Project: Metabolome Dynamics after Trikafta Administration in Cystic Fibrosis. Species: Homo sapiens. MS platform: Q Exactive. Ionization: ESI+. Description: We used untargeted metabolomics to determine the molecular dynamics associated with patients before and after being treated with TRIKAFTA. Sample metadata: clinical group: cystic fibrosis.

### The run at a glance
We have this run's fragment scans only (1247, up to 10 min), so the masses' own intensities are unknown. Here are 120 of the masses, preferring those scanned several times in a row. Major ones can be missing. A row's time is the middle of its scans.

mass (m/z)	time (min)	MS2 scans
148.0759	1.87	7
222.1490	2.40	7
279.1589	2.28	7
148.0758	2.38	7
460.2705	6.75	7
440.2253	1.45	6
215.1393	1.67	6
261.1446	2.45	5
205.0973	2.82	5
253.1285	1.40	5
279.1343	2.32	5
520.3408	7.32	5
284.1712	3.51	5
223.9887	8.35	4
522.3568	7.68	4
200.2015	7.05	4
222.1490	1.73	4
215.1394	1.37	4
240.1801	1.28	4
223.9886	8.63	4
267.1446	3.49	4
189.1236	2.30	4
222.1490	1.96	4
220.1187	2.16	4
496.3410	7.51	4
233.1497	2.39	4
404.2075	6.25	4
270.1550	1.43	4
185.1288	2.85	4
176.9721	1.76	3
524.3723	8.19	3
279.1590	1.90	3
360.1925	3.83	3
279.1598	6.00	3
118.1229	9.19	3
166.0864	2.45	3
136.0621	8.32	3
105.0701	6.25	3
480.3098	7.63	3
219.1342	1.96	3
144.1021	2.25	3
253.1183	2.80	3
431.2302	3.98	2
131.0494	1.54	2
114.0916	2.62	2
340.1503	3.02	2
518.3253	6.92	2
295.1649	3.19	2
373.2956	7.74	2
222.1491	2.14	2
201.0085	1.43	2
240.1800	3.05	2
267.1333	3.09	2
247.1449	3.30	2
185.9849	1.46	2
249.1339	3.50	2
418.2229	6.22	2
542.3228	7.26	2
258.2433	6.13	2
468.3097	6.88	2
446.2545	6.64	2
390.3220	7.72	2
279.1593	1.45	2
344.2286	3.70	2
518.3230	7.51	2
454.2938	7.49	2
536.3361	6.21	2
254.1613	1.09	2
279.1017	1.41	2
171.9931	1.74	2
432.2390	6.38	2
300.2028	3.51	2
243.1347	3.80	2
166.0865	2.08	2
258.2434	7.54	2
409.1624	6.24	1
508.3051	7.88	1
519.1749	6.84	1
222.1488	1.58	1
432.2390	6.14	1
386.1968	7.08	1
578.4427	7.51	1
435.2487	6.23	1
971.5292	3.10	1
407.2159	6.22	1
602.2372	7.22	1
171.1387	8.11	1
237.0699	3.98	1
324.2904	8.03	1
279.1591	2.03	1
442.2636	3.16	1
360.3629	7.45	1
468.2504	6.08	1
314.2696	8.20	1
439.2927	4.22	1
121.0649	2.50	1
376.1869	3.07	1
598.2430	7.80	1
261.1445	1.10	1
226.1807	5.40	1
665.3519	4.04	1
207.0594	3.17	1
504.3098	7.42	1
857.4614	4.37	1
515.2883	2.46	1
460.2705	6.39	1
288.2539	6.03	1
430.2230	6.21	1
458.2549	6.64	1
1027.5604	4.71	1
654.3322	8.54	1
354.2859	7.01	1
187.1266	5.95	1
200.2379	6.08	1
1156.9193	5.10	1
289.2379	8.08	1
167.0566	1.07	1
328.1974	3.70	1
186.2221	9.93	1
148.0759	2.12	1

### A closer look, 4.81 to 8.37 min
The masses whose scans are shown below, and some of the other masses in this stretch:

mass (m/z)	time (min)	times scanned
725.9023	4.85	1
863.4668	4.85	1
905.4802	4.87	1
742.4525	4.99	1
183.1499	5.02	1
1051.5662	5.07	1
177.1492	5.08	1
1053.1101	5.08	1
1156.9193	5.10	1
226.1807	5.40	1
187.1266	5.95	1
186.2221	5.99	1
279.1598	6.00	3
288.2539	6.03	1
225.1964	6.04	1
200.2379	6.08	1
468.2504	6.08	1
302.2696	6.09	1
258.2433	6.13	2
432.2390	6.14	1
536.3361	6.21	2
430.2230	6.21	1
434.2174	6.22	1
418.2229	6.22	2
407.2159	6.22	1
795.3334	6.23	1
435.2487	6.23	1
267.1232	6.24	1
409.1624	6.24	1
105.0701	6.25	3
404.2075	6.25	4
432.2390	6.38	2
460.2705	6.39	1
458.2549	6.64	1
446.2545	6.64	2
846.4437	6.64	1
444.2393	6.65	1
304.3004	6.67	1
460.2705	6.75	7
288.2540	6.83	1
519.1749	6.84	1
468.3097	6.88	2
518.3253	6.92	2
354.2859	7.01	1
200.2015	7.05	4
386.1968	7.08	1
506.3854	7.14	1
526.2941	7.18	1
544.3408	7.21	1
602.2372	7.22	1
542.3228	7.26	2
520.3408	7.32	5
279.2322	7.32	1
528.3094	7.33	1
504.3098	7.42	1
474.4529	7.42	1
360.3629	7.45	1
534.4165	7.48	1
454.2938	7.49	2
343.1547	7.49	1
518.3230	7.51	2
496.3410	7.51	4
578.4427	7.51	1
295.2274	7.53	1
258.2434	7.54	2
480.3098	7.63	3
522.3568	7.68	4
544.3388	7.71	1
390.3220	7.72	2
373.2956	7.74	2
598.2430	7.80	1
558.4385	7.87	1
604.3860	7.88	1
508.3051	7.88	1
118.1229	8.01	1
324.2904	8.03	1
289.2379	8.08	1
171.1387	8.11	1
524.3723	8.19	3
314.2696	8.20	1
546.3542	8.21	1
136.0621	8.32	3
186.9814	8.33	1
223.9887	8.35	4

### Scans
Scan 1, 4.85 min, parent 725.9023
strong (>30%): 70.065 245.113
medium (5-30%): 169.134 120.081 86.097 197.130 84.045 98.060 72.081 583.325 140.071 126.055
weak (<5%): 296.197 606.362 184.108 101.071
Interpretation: Small ions: 169.134 C9H17N2O+, 140.071 C7H10NO2+, 126.055 C6H8NO2+, 120.081 C8H10N+, 98.060 C5H8NO+, 86.097 C5H12N+, 84.045 C4H6NO+, 72.081 C4H10N+, 70.065 C4H8N+. No formula scored well. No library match.

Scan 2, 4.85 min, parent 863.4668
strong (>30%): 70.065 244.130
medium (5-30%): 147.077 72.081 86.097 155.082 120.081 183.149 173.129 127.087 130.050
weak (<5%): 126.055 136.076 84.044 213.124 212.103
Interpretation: Small ions: 173.129 C8H17N2O2+, 155.082 C7H11N2O2+, 147.077 C5H11N2O3+, 130.050 C5H8NO3+, 127.087 C6H11N2O+, 120.081 C8H10N+, 86.097 C5H12N+, 72.081 C4H10N+, 70.065 C4H8N+. No formula scored well. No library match.

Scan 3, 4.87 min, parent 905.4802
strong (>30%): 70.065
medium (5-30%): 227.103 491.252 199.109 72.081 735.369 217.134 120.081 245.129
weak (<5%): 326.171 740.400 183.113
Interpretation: Tentatively CC(NC(=O)C(N)C(C)C)C(=O)N1CCCC1C(=O)NC(Cc1ccccc1)C(=O)N1CCCC1C(=O)NC(CCC(=O)O)C(=O)NC(C(=O)NC(Cc1ccccc1)C(=O)O)C(C)C or a related isomer (C46H64N8O11, [M+H]+). Class: Carboxylic acids and derivatives.
Annotated peaks: 70.065 C4H8N+; 72.081 C4H10N+; 120.081 C8H10N+; 199.109 C9H15N2O3+; 217.134 C13H17N2O+; 227.103 C10H15N2O4+; 245.129 C14H17N2O2+; 326.171 C15H24N3O5+
Ranked candidates for C46H64N8O11 [M+H]+: CC(NC(=O)C(N)C(C)C)C(=O)N1CCCC1C(=O)NC(Cc1ccccc1)C(=O)N1CCCC1C(=O)NC(CCC(=O)O)C(=O)NC(C(=O)NC(Cc1ccccc1)C(=O)O)C(C)C: 33%; CC(NC(=O)C(NC(=O)C(N)Cc1ccccc1)C(C)C)C(=O)N1CCCC1C(=O)NC(Cc1ccccc1)C(=O)N1CCCC1C(=O)NC(CCC(=O)O)C(=O)NC(C(=O)O)C(C)C: 4%; other: 63%

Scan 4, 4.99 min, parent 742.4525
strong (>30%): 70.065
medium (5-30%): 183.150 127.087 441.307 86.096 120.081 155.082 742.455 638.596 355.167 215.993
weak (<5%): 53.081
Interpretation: Small ions: 155.082 C7H11N2O2+, 127.087 C6H11N2O+, 120.081 C8H10N+, 86.096 C5H12N+, 70.065 C4H8N+. No formula scored well. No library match.

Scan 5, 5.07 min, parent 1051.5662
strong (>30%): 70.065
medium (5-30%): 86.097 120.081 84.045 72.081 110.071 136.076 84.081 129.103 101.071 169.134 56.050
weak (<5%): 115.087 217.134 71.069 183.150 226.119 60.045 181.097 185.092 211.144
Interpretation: Small ions: 169.134 C9H17N2O+, 136.076 C8H10NO+, 129.103 C6H13N2O+, 120.081 C8H10N+, 110.071 C5H8N3+, 101.071 C4H9N2O+, 86.097 C5H12N+, 84.081 C5H10N+, 84.045 C4H6NO+, 72.081 C4H10N+, 70.065 C4H8N+, 56.050 C3H6N+. No formula scored well. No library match.

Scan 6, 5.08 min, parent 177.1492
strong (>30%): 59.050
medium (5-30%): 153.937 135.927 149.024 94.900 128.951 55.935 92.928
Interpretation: Ion formula probably C9H21O3+.
Annotated peaks: 59.050 C3H7O+

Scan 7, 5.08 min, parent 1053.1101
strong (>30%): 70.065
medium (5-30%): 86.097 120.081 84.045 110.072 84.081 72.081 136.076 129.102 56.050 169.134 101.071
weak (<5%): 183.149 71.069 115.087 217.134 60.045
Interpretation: Small ions: 169.134 C9H17N2O+, 136.076 C8H10NO+, 129.102 C6H13N2O+, 120.081 C8H10N+, 110.072 C5H8N3+, 101.071 C4H9N2O+, 86.097 C5H12N+, 84.081 C5H10N+, 84.045 C4H6NO+, 72.081 C4H10N+, 70.065 C4H8N+, 56.050 C3H6N+. No formula scored well. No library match.

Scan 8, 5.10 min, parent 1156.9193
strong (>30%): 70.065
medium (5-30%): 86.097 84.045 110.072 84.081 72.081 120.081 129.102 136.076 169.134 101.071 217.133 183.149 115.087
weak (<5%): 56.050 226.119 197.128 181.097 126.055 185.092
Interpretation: Small ions: 169.134 C9H17N2O+, 136.076 C8H10NO+, 129.102 C6H13N2O+, 120.081 C8H10N+, 115.087 C5H11N2O+, 110.072 C5H8N3+, 101.071 C4H9N2O+, 86.097 C5H12N+, 84.081 C5H10N+, 84.045 C4H6NO+, 72.081 C4H10N+, 70.065 C4H8N+. No formula scored well. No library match.

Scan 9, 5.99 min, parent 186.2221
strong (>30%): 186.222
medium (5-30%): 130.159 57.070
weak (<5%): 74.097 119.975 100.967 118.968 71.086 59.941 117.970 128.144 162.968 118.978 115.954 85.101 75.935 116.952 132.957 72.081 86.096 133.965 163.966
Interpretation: Ion formula C12H28N+; adduct and structure open. Class: Organonitrogen compounds.
Annotated peaks: 57.070 C4H9+; 71.086 C5H11+; 72.081 C4H10N+; 74.097 C4H12N+; 85.101 C6H13+; 128.144 C8H18N+ (loss of C4H10); 130.159 C8H20N+ (loss of C4H8); 186.222 C12H28N+ (precursor)

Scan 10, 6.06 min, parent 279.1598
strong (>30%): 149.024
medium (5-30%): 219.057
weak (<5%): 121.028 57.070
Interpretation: [M+H]+ of C16H22O4; probably Dibutyl phthalate, CCCCOC(=O)c1ccccc1C(=O)OCCCC or a near isomer. Class: Benzene and substituted derivatives.
Annotated peaks: 121.028 C7H5O2+; 149.024 C8H5O3+

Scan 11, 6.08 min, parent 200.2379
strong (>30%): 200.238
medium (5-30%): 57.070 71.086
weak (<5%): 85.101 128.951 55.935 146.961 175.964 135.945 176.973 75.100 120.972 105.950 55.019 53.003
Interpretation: Ion formula C13H30N+; adduct and structure open. Class: Organonitrogen compounds. This scan alone may not settle the call.
Annotated peaks: 57.070 C4H9+; 71.086 C5H11+; 85.101 C6H13+; 200.238 C13H30N+ (precursor)

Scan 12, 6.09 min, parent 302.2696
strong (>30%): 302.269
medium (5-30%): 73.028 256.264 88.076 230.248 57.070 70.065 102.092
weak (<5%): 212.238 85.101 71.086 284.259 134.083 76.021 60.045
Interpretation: C17H36NO3+; most likely C17H35NO3 as [M+H]+. No structure assigned.
Annotated peaks: 57.070 C4H9+; 60.045 C2H6NO+; 70.065 C4H8N+; 71.086 C5H11+; 73.028 C3H5O2+; 85.101 C6H13+; 88.076 C4H10NO+; 102.092 C5H12NO+; 212.238 C14H30N+ (loss of C3H6O3); 230.248 C14H32NO+ (loss of C3H4O2); 256.264 C16H34NO+ (loss of CH2O2); 284.259 C17H34NO2+ (loss of H2O); 302.269 C17H36NO3+ (precursor)

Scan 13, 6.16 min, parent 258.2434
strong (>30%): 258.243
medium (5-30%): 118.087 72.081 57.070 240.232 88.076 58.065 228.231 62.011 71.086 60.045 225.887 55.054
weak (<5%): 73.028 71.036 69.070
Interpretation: Ion formula C15H32NO2+; adduct and structure open.
Annotated peaks: 55.054 C4H7+; 57.070 C4H9+; 58.065 C3H8N+; 60.045 C2H6NO+; 69.070 C5H9+; 71.086 C5H11+; 72.081 C4H10N+; 73.028 C3H5O2+; 88.076 C4H10NO+; 118.087 C5H12NO2+; 240.232 C15H30NO+ (loss of H2O); 258.243 C15H32NO2+ (precursor)

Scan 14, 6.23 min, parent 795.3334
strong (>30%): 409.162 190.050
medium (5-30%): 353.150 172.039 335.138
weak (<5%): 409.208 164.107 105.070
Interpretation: C44H52NaO12+; most likely C22H26O6 as [2M+Na]+. No structure assigned. This ion alone may not settle the call.
Annotated peaks: 409.162 C22H26NaO6+; 409.208 C18H33O10+

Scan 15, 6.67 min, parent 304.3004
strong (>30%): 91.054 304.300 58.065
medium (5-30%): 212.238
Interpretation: [M]+ of C21H38N: Benzododecinium, CCCCCCCCCCCC[N+](C)(C)Cc1ccccc1, or an isomer much like it.
Annotated peaks: 58.065 C3H8N+; 91.054 C7H7+; 212.238 C14H30N+ (loss of C7H8); 304.300 C21H38N+ (precursor)

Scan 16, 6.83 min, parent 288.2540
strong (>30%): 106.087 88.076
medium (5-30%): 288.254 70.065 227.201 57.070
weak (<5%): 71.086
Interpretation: Level 2: Lauryl diethanolamide | C16H33NO3 | [M+H]+ | C(C)CCCCCCCCCC(=O)N(CCO)CCO Chain isomers are possible.
Annotated peaks: 57.070 C4H9+; 70.065 C4H8N+; 71.086 C5H11+; 88.076 C4H10NO+; 106.087 C4H12NO2+; 227.201 C14H27O2+ (loss of C2H7NO); 288.254 C16H34NO3+ (precursor)

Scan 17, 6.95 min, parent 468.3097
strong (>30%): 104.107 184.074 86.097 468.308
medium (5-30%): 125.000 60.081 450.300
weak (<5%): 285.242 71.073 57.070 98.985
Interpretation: Lipid: LPC 14:0 (C22H46NO7P, [M+H]+).
Annotated peaks: 60.081 C3H10N+; 86.097 C5H12N+; 104.107 C5H14NO+; 125.000 C2H6O4P+; 184.074 C5H15NO4P+; 285.242 C17H33O3+; 450.300 C22H45NO6P+ (loss of H2O); 468.308 C22H47NO7P+ (precursor)

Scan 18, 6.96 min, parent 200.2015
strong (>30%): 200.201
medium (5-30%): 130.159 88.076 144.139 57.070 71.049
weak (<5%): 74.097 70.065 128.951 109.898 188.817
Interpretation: C12H26NO+; most likely C12H25NO as [M+H]+. No structure assigned.
Annotated peaks: 57.070 C4H9+; 70.065 C4H8N+; 71.049 C4H7O+; 74.097 C4H12N+; 88.076 C4H10NO+; 130.159 C8H20N+ (loss of C4H6O); 144.139 C8H18NO+ (loss of C4H8); 200.201 C12H26NO+ (precursor)
Ranked candidates for C12H25NO [M+H]+: N,N-dibutylbutanamide, CCCCN(CCCC)C(=O)CCC: 47%; other: 53%

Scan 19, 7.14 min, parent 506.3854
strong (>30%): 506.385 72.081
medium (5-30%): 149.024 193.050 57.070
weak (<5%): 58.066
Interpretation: Ion formula probably C30H52NO5+.
Annotated peaks: 57.070 C4H9+; 58.066 C3H8N+; 72.081 C4H10N+; 149.024 C8H5O3+; 193.050 C10H9O4+; 506.385 C30H52NO5+ (precursor)

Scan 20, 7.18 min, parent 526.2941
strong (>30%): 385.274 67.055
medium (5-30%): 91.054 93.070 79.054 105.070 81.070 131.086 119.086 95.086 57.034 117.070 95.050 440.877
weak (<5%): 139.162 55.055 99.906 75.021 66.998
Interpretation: Lipid: LPE 22:6 (C27H44NO7P, [M+H]+). The chain is known only by its carbons and double bonds.
Annotated peaks: 55.055 C4H7+; 57.034 C3H5O+; 67.055 C5H7+; 79.054 C6H7+; 81.070 C6H9+; 91.054 C7H7+; 93.070 C7H9+; 95.050 C6H7O+; 95.086 C7H11+; 105.070 C8H9+; 117.070 C9H9+; 119.086 C9H11+; 131.086 C10H11+; 385.274 C25H37O3+

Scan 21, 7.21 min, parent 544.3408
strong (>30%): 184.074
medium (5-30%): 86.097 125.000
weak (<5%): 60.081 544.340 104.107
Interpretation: Level 3: LPC 20:4 | C28H50NO7P | [M+H]+. Double-bond position and branching are not determined.
Annotated peaks: 60.081 C3H10N+; 86.097 C5H12N+; 125.000 C2H6O4P+; 184.074 C5H15NO4P+; 544.340 C28H51NO7P+ (precursor)

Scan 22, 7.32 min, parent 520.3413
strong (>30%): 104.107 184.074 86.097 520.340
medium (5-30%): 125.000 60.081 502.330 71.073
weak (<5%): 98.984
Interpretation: lysophosphatidylcholine; LPC 18:2; C26H50NO7P; [M+H]+.
Annotated peaks: 60.081 C3H10N+; 86.097 C5H12N+; 104.107 C5H14NO+; 125.000 C2H6O4P+; 184.074 C5H15NO4P+; 502.330 C26H49NO6P+ (loss of H2O); 520.340 C26H51NO7P+ (precursor)

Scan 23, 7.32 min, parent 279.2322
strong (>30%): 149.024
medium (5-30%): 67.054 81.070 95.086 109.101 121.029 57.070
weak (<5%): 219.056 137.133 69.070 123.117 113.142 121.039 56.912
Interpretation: Ion formula C18H31O2+; adduct and structure open. Much of the strong signal is not assigned to this ion.

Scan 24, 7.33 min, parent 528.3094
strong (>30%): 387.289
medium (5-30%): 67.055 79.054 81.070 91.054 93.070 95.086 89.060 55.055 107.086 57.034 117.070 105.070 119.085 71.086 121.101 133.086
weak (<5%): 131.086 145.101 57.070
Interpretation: LPE 22:5, C27H46NO7P, [M+H]+; lysophosphatidylethanolamine by its class-specific fragments. Double-bond position and branching are not determined.
Annotated peaks: 55.055 C4H7+; 57.034 C3H5O+; 67.055 C5H7+; 71.086 C5H11+; 79.054 C6H7+; 81.070 C6H9+; 91.054 C7H7+; 93.070 C7H9+; 95.086 C7H11+; 105.070 C8H9+; 107.086 C8H11+; 117.070 C9H9+; 119.085 C9H11+; 121.101 C9H13+; 131.086 C10H11+; 387.289 C25H39O3+

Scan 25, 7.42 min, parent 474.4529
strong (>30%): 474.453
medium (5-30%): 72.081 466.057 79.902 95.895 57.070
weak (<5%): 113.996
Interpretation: Ion formula probably C28H60NO4+.
Annotated peaks: 57.070 C4H9+; 72.081 C4H10N+; 474.453 C28H60NO4+ (precursor)

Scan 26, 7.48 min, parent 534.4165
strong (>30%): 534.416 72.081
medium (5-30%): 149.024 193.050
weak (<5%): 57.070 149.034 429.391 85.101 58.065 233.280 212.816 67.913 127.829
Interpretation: Small ions: 85.101 C6H13+, 72.081 C4H10N+, 58.065 C3H8N+, 57.070 C4H9+. No formula scored well. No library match.

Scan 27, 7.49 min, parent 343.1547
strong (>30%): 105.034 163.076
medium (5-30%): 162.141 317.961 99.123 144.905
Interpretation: [M+H]+ of C20H22O5; probably Di(propylene glycol) dibenzoate, CC(COCC(C)OC(=O)c1ccccc1)OC(=O)c1ccccc1 or a near isomer.
Annotated peaks: 105.034 C7H5O+; 163.076 C10H11O2+
Ranked candidates for C20H22O5 [M+H]+: Di(propylene glycol) dibenzoate, CC(COCC(C)OC(=O)c1ccccc1)OC(=O)c1ccccc1: 50%; 3-(3-benzoyloxypropoxy)propyl benzoate, O=C(OCCCOCCCOC(=O)c1ccccc1)c1ccccc1: 18%; 2-(2-benzoyloxypropoxy)propyl benzoate, CC(COC(=O)c1ccccc1)OCC(C)OC(=O)c1ccccc1: 13%; 3-(2-benzoyloxypropoxy)propyl benzoate, CC(COCCCOC(=O)c1ccccc1)OC(=O)c1ccccc1: 10%; other: 9%

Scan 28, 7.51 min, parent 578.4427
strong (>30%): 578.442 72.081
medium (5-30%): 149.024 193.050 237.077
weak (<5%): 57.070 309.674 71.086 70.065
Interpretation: Small ions: 72.081 C4H10N+, 57.070 C4H9+. No formula scored well. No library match.

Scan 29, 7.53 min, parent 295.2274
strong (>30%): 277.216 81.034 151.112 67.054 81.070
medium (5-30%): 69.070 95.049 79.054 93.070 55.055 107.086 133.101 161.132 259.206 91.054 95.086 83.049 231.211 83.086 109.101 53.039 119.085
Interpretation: A weak lead: FA 18:3;O, C18H30O3, [M+H]+.
Annotated peaks: 53.039 C4H5+; 55.055 C4H7+; 67.054 C5H7+; 69.070 C5H9+; 79.054 C6H7+; 81.034 C5H5O+; 81.070 C6H9+; 83.049 C5H7O+; 83.086 C6H11+; 91.054 C7H7+; 93.070 C7H9+; 95.049 C6H7O+; 95.086 C7H11+; 107.086 C8H11+; 109.101 C8H13+; 119.085 C9H11+; 133.101 C10H13+; 151.112 C10H15O+; 161.132 C12H17+; 231.211 C17H27+ (loss of CH2O2 + H2O); 259.206 C18H27O+ (loss of 2 H2O); 277.216 C18H29O2+ (loss of H2O)

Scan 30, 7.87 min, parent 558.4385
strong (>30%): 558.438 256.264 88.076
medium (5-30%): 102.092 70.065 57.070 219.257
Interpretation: Formula candidates: C31H60NO7+ 0.86. If C31H60NO7+: assigned ions: 256.264 C16H34NO+, 102.092 C5H12NO+, 88.076 C4H10NO+, 70.065 C4H8N+, 57.070 C4H9+. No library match.

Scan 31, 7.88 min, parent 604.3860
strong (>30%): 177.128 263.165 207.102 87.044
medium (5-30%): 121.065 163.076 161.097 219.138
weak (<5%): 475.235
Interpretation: [M+NH4]+ of C34H50O8, probably Cc1cc(CCC(=O)OCCOCCOCCOC(=O)CCc2cc(C)c(O)c(C(C)(C)C)c2)cc(C(C)(C)C)c1O.
Annotated peaks: 87.044 C4H7O2+; 121.065 C8H9O+; 161.097 C11H13O+; 163.076 C10H11O2+; 177.128 C12H17O+ from *Cc1cc(C)c(O)c(C(C)(C)C)c1; 207.102 C12H15O3+; 219.138 C14H19O2+ from *C(=O)CCc1cc(C)c(O)c(C(C)(C)C)c1; 263.165 C16H23O3+ from *CCOC(=O)CCc1cc(C)c(O)c(C(C)(C)C)c1; 475.235 C26H35O8+
Ranked candidates for C34H50O8 [M+NH4]+: Cc1cc(CCC(=O)OCCOCCOCCOC(=O)CCc2cc(C)c(O)c(C(C)(C)C)c2)cc(C(C)(C)C)c1O: 84%; other: 16%

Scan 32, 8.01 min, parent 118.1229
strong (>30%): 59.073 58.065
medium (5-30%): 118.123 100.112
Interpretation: [M+H]+ of C6H15NO, probably N,N-Diethylethanolamine, CCN(CC)CCO.
Annotated peaks: 58.065 C3H8N+ (loss of C3H8O); 100.112 C6H14N+ (loss of H2O); 118.123 C6H16NO+ (precursor)
Ranked candidates for C6H15NO [M+H]+: N,N-Diethylethanolamine, CCN(CC)CCO: 85%; other: 15%

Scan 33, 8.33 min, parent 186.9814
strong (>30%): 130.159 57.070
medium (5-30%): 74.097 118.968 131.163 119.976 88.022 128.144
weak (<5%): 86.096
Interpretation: No formula scored well. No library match.

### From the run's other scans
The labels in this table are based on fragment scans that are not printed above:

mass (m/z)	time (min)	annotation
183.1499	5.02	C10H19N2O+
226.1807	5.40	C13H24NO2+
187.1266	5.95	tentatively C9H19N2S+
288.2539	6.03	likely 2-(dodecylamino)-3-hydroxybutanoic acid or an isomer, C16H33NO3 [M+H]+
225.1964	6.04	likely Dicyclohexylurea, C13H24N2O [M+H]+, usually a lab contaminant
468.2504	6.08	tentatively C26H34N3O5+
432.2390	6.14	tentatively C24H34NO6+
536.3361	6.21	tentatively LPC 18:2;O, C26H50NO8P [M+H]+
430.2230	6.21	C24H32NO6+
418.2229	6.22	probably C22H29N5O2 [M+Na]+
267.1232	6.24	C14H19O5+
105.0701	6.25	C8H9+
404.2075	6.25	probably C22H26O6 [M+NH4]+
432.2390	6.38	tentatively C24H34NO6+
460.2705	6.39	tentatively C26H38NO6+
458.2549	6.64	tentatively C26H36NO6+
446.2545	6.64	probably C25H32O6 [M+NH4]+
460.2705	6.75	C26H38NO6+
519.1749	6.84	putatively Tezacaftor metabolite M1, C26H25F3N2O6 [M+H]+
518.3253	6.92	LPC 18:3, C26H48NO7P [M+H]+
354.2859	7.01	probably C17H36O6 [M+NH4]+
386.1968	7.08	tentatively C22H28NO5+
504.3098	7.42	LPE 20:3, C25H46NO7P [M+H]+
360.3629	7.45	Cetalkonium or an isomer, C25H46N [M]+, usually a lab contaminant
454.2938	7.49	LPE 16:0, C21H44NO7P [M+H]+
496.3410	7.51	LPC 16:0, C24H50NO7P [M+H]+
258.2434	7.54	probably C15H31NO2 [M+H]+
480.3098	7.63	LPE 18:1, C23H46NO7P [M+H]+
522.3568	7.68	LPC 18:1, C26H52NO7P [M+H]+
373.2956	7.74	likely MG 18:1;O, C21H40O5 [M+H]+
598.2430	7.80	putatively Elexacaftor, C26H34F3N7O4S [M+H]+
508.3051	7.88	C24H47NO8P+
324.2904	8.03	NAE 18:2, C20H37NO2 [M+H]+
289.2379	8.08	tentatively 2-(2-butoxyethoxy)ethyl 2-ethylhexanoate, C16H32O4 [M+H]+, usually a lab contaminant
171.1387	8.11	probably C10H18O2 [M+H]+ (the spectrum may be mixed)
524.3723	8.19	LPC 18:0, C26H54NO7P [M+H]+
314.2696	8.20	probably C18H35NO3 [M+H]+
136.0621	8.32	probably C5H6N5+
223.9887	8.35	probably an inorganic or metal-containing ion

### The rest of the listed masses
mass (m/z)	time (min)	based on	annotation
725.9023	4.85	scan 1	not assigned
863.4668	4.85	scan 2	not assigned
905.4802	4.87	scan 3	tentatively CC(NC(=O)C(N)C(C)C)C(=O)N1CCCC1C(=O)NC(Cc1ccccc1)C(=O)N1CCCC1C(=O)NC(CCC(=O)O)C(=O)NC(C(=O)NC(Cc1ccccc1)C(=O)O)C(C)C or an isomer, C46H64N8O11 [M+H]+
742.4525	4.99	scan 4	not assigned
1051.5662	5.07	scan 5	not assigned
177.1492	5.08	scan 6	tentatively C9H21O3+
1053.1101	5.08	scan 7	not assigned
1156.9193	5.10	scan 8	not assigned
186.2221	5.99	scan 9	C12H28N+
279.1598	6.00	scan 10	likely Dibutyl phthalate or an isomer, C16H22O4 [M+H]+, usually a lab contaminant
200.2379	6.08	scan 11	probably C13H30N+
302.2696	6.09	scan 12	probably C17H35NO3 [M+H]+
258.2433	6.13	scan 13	C15H32NO2+
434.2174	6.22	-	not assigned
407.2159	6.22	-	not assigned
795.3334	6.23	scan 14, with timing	probably [2M+Na]+ of the molecule that gives 404.2075 (C22H26O6)
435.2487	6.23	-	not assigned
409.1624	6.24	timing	probably [M+Na]+ of the molecule that gives 404.2075 (C22H26O6)
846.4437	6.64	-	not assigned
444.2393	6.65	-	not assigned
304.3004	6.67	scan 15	Benzododecinium or an isomer, C21H38N [M]+, usually a lab contaminant
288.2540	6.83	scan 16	putatively Lauryl diethanolamide or an isomer, C16H33NO3 [M+H]+, usually a lab contaminant
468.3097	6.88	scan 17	LPC 14:0, C22H46NO7P [M+H]+
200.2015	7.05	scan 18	probably C12H25NO [M+H]+
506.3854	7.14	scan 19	tentatively C30H52NO5+
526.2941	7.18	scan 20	LPE 22:6, C27H44NO7P [M+H]+
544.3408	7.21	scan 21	LPC 20:4, C28H50NO7P [M+H]+
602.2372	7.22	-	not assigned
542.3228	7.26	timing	probably [M+Na]+ of the molecule that gives 520.3408 (LPC 18:2)
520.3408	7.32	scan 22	LPC 18:2, C26H50NO7P [M+H]+
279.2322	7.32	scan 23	probably C18H31O2+ (the spectrum may be mixed)
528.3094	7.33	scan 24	LPE 22:5, C27H46NO7P [M+H]+
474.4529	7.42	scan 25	tentatively C28H60NO4+
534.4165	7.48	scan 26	not assigned
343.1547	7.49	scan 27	likely Di(propylene glycol) dibenzoate or an isomer, C20H22O5 [M+H]+, usually a lab contaminant
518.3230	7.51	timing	probably [M+Na]+ of the molecule that gives 496.3410 (LPC 16:0)
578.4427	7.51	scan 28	not assigned
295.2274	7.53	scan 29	tentatively FA 18:3;O, C18H30O3 [M+H]+
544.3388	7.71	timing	probably [M+Na]+ of the molecule that gives 522.3568 (LPC 18:1)
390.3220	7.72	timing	probably [M+NH4]+ of the molecule that gives 373.2956 (likely MG 18:1;O)
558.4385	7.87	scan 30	not assigned
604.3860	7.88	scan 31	likely Cc1cc(CCC(=O)OCCOCCOCCOC(=O)CCc2cc(C)c(O)c(C(C)(C)C)c2)cc(C(C)(C)C)c1O, C34H50O8 [M+NH4]+, usually a lab contaminant
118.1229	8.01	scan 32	likely N,N-Diethylethanolamine, C6H15NO [M+H]+, usually a lab contaminant
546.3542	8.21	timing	probably [M+Na]+ of the molecule that gives 524.3723 (LPC 18:0)
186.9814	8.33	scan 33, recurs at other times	not assigned (perhaps background, or a peak's tail)

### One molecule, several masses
- At 6.25 min, 3 masses probably come from one molecule, C22H26O6: 404.2075 [M+NH4]+, 409.1624 [M+Na]+ and 795.3334 [2M+Na]+.
- At 7.32 min, 2 masses probably come from one molecule, LPC 18:2 (C26H50NO7P): 520.3408 [M+H]+ and 542.3228 [M+Na]+.
- At 7.51 min, 2 masses probably come from one molecule, LPC 16:0 (C24H50NO7P): 496.3410 [M+H]+ and 518.3230 [M+Na]+.
- At 7.68 min, 2 masses probably come from one molecule, LPC 18:1 (C26H52NO7P): 522.3568 [M+H]+ and 544.3388 [M+Na]+.
- At 7.74 min, 2 masses probably come from one molecule, likely MG 18:1;O (C21H40O5): 373.2956 [M+H]+ and 390.3220 [M+NH4]+.
- At 8.19 min, 2 masses probably come from one molecule, LPC 18:0 (C26H54NO7P): 524.3723 [M+H]+ and 546.3542 [M+Na]+.